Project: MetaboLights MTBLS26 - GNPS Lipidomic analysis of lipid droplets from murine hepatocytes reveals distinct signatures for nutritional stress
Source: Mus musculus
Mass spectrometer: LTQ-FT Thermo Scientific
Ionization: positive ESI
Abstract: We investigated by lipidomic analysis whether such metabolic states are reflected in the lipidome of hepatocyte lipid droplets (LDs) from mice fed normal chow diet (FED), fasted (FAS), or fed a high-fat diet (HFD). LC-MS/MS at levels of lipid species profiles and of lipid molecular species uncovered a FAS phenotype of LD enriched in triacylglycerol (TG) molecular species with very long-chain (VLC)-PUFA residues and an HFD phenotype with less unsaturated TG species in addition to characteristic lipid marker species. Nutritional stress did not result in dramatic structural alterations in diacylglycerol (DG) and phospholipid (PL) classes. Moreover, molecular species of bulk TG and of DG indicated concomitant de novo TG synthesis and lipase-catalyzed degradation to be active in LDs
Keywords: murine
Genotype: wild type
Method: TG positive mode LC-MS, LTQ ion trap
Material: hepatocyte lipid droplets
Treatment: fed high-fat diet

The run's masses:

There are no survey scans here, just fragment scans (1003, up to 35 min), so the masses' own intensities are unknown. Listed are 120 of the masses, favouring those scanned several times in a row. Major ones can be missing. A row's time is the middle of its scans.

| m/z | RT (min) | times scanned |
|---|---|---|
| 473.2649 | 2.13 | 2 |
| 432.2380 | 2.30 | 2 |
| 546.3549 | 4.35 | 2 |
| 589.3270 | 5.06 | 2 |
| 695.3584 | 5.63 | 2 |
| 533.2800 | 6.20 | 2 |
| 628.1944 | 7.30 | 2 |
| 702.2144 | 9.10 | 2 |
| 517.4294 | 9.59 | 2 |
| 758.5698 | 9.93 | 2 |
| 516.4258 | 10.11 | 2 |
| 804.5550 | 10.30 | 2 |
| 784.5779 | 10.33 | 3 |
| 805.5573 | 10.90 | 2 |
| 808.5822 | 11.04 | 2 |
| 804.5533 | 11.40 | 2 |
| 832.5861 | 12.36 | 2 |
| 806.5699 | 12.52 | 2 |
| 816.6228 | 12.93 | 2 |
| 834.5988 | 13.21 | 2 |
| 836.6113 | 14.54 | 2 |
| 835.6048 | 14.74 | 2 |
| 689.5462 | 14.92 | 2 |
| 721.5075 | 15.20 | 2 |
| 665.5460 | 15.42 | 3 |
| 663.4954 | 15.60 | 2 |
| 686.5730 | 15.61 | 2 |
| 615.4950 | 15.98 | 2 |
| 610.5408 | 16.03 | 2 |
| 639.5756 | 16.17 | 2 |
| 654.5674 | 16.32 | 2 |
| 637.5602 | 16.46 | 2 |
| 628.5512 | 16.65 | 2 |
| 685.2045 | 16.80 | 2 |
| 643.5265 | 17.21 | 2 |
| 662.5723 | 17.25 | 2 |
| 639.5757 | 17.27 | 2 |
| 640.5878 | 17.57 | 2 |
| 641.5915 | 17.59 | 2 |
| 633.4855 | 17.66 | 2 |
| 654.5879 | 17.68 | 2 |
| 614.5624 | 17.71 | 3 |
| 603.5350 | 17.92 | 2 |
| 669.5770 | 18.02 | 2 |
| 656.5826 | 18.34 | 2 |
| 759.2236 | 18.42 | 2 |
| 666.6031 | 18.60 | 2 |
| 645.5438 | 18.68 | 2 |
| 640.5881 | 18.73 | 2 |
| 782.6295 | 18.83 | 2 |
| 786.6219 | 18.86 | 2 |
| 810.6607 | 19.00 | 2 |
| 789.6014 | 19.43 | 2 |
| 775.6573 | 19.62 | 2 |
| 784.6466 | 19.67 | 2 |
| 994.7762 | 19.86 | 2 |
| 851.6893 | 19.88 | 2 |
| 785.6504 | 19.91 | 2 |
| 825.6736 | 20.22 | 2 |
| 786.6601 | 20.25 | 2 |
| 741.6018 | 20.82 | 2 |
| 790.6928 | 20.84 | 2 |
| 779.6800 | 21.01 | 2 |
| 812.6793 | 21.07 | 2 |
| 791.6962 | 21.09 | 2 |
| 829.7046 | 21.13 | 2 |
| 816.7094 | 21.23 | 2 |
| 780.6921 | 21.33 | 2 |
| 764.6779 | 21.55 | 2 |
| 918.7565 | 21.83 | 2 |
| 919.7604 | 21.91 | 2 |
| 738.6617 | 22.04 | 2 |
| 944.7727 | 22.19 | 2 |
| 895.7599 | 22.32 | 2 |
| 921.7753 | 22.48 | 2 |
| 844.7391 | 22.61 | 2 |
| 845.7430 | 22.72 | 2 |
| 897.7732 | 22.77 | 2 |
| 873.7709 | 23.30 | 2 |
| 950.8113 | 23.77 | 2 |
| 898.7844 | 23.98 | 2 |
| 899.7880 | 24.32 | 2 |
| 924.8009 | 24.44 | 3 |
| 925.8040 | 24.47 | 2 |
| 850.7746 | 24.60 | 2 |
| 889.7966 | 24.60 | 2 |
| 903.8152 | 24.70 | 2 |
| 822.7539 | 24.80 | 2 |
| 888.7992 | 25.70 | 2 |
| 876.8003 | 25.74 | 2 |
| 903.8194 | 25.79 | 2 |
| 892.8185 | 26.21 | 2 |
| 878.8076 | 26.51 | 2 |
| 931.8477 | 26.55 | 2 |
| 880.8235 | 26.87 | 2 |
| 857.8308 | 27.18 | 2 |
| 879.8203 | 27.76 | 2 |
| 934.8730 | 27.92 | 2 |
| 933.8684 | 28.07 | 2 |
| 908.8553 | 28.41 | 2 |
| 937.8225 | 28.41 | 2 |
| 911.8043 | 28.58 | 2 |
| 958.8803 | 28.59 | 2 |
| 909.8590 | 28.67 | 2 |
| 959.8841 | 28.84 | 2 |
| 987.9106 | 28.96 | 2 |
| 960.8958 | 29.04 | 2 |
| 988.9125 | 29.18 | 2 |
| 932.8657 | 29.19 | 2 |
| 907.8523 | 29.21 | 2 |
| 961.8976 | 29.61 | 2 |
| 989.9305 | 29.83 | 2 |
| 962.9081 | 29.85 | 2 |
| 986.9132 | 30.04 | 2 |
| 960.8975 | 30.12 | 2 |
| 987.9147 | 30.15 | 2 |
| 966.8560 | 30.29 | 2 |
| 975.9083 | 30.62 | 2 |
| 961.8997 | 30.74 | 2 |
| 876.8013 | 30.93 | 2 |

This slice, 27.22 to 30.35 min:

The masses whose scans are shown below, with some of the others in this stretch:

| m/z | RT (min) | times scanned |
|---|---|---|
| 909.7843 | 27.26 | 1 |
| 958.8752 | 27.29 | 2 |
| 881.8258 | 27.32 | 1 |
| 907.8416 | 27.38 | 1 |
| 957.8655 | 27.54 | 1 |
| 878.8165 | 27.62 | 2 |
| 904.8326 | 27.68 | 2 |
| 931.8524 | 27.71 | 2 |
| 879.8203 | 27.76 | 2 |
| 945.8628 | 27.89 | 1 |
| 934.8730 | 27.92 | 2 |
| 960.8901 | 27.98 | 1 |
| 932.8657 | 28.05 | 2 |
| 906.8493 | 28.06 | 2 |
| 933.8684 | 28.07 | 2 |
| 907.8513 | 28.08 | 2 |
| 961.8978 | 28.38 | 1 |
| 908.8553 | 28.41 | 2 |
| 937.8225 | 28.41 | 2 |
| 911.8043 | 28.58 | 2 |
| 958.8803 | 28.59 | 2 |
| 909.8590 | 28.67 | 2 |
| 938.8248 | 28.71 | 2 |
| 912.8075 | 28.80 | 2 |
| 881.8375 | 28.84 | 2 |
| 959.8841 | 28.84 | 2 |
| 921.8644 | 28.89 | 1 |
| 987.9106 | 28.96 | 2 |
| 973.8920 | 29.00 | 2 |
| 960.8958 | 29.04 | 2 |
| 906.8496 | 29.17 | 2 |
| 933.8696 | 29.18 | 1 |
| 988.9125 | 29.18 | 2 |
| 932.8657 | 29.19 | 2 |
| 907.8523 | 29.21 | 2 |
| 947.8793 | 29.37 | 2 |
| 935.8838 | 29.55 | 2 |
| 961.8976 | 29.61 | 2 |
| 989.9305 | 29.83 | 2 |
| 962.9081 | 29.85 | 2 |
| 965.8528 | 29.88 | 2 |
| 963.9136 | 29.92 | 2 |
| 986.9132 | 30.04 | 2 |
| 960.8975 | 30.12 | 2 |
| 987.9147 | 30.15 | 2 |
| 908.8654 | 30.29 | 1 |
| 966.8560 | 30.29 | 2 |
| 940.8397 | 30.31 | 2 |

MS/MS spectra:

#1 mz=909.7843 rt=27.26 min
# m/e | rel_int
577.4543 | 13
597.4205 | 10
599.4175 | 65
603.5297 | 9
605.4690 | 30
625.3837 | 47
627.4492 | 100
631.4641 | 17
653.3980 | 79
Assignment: Best ion formula, uncertain: C57H106NaO6+. Another ion of the same compound would help confirm this. Some main peaks are unassigned, so the spectrum may be mixed.

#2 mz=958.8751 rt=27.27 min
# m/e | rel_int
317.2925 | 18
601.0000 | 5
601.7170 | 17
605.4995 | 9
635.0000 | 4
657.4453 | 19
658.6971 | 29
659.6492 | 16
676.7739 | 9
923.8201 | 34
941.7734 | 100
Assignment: Best ion formula, uncertain: C61H114NO6+. The selected precursor is its M+2 isotope peak.

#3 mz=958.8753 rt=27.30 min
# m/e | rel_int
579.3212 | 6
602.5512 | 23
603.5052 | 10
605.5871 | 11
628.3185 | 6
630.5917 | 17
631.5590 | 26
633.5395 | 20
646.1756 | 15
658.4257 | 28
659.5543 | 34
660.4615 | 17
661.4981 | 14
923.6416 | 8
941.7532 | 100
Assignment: Ion formula C61H116NO6+; adduct and structure open. This scan alone may not settle the call. Some main peaks are unassigned, so the spectrum may be mixed.

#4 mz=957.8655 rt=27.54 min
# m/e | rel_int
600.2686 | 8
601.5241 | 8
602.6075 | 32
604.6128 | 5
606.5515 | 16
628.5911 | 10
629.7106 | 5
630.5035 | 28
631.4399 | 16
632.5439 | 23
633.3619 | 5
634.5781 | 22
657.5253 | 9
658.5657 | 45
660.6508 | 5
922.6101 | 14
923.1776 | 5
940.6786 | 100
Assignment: Best ion formula, uncertain: C61H114NO6+. The selected precursor is its M+1 isotope peak.

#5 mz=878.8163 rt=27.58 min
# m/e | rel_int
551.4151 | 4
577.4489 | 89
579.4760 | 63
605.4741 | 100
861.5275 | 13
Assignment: Best ion formula, uncertain: C55H108NO6+. Some main peaks are unassigned, so the spectrum may be mixed.

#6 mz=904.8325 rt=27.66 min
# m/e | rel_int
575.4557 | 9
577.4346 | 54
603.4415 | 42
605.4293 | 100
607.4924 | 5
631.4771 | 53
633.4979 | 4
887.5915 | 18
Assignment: Best ion formula, uncertain: C57H110NO6+. Some main peaks are unassigned, so the spectrum may be mixed.

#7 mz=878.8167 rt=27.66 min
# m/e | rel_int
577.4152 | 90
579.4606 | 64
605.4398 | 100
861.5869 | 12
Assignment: Best ion formula, uncertain: C55H108NO6+. This scan alone may not settle the call. Some main peaks are unassigned, so the spectrum may be mixed.

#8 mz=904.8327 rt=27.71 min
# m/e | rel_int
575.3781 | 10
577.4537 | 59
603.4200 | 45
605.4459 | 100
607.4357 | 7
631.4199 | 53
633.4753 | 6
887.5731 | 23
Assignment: Best ion formula, uncertain: C57H110NO6+. This scan alone may not settle the call. Some main peaks are unassigned, so the spectrum may be mixed.

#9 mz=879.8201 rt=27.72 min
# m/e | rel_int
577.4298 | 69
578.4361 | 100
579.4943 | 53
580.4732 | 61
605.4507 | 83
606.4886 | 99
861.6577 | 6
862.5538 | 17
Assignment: Best ion formula, uncertain: C55H108NO6+. The selected precursor is its M+1 isotope peak.

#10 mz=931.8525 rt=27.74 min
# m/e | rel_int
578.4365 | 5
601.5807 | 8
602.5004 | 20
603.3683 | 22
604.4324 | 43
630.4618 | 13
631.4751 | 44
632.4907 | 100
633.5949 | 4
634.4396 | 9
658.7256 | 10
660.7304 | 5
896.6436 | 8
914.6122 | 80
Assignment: Best ion formula, uncertain: C59H112NO6+. The selected precursor is its M+1 isotope peak.

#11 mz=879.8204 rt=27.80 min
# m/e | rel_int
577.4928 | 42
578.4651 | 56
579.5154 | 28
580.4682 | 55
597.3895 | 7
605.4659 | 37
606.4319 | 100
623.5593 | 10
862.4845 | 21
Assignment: Best ion formula, uncertain: C55H108NO6+. The selected precursor is its M+1 isotope peak.

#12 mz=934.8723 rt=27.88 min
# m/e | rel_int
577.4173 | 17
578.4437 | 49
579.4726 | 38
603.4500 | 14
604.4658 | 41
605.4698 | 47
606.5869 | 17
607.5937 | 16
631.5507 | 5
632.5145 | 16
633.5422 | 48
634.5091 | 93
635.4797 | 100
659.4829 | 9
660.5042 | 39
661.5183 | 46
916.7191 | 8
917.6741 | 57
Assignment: Best ion formula, uncertain: C59H116NO6+. This scan alone may not settle the call. Some main peaks are unassigned, so the spectrum may be mixed.

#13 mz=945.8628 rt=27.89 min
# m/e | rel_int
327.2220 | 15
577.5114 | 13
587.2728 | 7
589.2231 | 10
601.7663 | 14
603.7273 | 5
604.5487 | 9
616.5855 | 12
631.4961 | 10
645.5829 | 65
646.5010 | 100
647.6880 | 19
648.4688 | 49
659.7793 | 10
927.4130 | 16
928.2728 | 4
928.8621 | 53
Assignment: Best ion formula, uncertain: C59H113N2O6+. Another ion of the same compound would help confirm this.

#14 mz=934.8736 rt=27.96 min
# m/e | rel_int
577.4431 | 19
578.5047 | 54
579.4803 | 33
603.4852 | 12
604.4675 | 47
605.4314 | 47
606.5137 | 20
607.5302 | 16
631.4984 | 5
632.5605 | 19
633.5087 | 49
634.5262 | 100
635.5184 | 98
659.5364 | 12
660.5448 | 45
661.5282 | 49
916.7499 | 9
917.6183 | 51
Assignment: Best ion formula, uncertain: C59H116NO6+. This scan alone may not settle the call. Some main peaks are unassigned, so the spectrum may be mixed.

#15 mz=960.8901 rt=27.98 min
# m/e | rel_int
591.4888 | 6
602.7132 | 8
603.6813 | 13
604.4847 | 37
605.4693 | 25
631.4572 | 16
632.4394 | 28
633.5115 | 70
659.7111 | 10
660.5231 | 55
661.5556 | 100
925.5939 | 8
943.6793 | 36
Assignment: Best ion formula, uncertain: C61H116NO6+. The selected precursor is its M+2 isotope peak.

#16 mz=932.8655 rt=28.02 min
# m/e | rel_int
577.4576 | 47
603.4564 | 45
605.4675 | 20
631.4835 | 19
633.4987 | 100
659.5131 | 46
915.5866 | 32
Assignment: Best ion formula, uncertain: C59H114NO6+. Some main peaks are unassigned, so the spectrum may be mixed.

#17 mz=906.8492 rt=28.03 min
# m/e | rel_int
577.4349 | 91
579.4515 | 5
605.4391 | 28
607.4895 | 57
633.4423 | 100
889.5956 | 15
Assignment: Best ion formula, uncertain: C57H112NO6+. Some main peaks are unassigned, so the spectrum may be mixed.

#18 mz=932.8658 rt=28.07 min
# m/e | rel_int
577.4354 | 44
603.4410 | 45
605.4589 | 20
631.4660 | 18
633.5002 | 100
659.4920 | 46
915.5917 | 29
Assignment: Best ion formula, uncertain: C59H114NO6+. This scan alone may not settle the call. Some main peaks are unassigned, so the spectrum may be mixed.

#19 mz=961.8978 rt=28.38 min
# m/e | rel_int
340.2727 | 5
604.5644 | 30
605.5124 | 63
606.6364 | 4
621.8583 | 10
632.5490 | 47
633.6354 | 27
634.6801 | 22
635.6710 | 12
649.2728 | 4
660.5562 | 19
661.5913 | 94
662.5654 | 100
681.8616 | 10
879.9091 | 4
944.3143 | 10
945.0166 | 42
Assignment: Best ion formula, uncertain: C61H118NO6+. The selected precursor is its M+1 isotope peak.

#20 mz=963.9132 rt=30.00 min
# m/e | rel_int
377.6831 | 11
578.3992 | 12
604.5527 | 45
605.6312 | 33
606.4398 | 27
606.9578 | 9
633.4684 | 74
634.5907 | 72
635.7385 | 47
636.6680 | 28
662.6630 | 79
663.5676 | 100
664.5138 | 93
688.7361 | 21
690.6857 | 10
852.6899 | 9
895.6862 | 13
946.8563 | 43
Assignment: Best ion formula, uncertain: C61H120NO6+. The selected precursor is its M+1 isotope peak.

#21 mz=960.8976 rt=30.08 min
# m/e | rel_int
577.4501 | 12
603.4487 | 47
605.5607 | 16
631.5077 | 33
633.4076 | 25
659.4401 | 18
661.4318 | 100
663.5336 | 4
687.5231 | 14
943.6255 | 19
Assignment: Best ion formula, uncertain: C61H118NO6+. This scan alone may not settle the call. Some main peaks are unassigned, so the spectrum may be mixed.

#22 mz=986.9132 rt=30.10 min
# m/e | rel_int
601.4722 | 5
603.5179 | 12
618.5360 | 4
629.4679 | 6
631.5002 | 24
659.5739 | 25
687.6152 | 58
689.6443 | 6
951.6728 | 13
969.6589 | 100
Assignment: Best ion formula, uncertain: C63H120NO6+. Some main peaks are unassigned, so the spectrum may be mixed.

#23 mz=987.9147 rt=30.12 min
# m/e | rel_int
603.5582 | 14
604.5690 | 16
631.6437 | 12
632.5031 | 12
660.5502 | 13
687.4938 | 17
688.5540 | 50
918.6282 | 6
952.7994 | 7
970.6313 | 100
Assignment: Best ion formula, uncertain: C63H120NO6+. The selected precursor is its M+1 isotope peak.

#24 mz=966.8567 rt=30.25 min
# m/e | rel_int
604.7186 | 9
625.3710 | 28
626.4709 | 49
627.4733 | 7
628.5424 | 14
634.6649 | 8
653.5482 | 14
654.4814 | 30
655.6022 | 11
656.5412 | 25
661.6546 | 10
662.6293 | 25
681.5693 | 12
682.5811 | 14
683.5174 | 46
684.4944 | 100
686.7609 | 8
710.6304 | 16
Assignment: Best ion formula, uncertain: C63H113O6+. The selected precursor is its M+1 isotope peak.

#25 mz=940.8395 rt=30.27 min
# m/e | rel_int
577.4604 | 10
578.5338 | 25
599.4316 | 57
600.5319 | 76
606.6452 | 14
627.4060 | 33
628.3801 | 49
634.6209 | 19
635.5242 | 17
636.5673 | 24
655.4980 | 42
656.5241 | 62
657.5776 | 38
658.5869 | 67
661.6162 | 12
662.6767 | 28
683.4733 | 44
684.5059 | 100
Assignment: Best ion formula, uncertain: C60H110NO6+. This scan alone may not settle the call. Estimated probability 0.68.
Assigned peaks:
  662.6767 C44H88NO2+
  661.6162 C43H81O4+
  657.5776 C43H77O4+
  656.5241 C41H70NO5+
  636.5673 C43H74NO2+
  635.5242 C39H71O6+
  600.5319 C39H70NO3+
  578.5338 C40H68NO+

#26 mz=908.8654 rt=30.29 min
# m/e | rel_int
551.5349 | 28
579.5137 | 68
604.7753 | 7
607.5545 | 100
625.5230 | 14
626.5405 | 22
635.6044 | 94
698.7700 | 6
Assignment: Ion formula C57H114NO6+; adduct and structure open.

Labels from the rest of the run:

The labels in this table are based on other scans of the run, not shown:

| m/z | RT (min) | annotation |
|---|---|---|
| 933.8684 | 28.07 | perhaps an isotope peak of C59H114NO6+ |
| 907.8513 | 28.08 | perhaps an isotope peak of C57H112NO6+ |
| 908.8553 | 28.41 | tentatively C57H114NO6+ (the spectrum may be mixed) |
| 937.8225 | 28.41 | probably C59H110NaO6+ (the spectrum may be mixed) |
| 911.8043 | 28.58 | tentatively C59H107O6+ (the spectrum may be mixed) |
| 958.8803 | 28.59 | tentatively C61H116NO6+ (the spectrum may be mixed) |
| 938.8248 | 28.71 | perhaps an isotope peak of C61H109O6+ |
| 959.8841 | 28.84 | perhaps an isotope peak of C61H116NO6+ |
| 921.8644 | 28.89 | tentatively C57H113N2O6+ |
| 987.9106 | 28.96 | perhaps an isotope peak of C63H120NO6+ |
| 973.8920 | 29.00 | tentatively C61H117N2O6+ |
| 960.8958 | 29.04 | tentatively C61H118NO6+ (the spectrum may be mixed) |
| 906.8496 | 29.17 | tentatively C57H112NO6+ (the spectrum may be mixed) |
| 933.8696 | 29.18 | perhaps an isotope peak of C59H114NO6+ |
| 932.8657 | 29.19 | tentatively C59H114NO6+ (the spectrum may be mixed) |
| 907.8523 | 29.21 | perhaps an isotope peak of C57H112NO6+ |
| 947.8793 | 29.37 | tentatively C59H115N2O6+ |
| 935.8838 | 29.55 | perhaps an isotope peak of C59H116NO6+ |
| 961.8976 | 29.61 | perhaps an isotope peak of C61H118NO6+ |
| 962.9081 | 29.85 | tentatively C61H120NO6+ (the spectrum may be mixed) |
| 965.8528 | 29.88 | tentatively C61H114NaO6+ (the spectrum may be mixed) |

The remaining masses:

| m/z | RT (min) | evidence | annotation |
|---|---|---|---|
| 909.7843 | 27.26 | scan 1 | tentatively C57H106NaO6+ (the spectrum may be mixed) |
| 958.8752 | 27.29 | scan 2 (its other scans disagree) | perhaps an isotope peak of C61H114NO6+ |
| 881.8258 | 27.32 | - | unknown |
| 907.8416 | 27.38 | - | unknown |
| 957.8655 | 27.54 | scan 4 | perhaps an isotope peak of C61H114NO6+ |
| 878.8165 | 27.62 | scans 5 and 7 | tentatively C55H108NO6+ (the spectrum may be mixed) |
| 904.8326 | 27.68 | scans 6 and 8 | tentatively C57H110NO6+ (the spectrum may be mixed) |
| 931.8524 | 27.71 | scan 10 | perhaps an isotope peak of C59H112NO6+ |
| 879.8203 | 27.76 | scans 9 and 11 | perhaps an isotope peak of C55H108NO6+ |
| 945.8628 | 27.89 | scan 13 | tentatively C59H113N2O6+ |
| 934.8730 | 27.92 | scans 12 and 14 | tentatively C59H116NO6+ (the spectrum may be mixed) |
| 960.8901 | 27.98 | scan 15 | perhaps an isotope peak of C61H116NO6+ |
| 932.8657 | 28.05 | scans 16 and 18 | tentatively C59H114NO6+ (the spectrum may be mixed) |
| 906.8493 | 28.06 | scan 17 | tentatively C57H112NO6+ (the spectrum may be mixed) |
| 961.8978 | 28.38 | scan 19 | perhaps an isotope peak of C61H118NO6+ |
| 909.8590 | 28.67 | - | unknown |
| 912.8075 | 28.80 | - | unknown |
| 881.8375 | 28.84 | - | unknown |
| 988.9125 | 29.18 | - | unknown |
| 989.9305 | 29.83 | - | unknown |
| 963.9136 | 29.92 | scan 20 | perhaps an isotope peak of C61H120NO6+ |
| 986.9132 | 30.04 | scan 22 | tentatively C63H120NO6+ (the spectrum may be mixed) |
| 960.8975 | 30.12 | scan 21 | tentatively C61H118NO6+ (the spectrum may be mixed) |
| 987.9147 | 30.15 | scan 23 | perhaps an isotope peak of C63H120NO6+ |
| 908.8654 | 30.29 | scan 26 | probably C57H114NO6+ |
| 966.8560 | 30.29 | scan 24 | perhaps an isotope peak of C63H113O6+ |
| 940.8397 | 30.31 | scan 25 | tentatively C60H110NO6+ |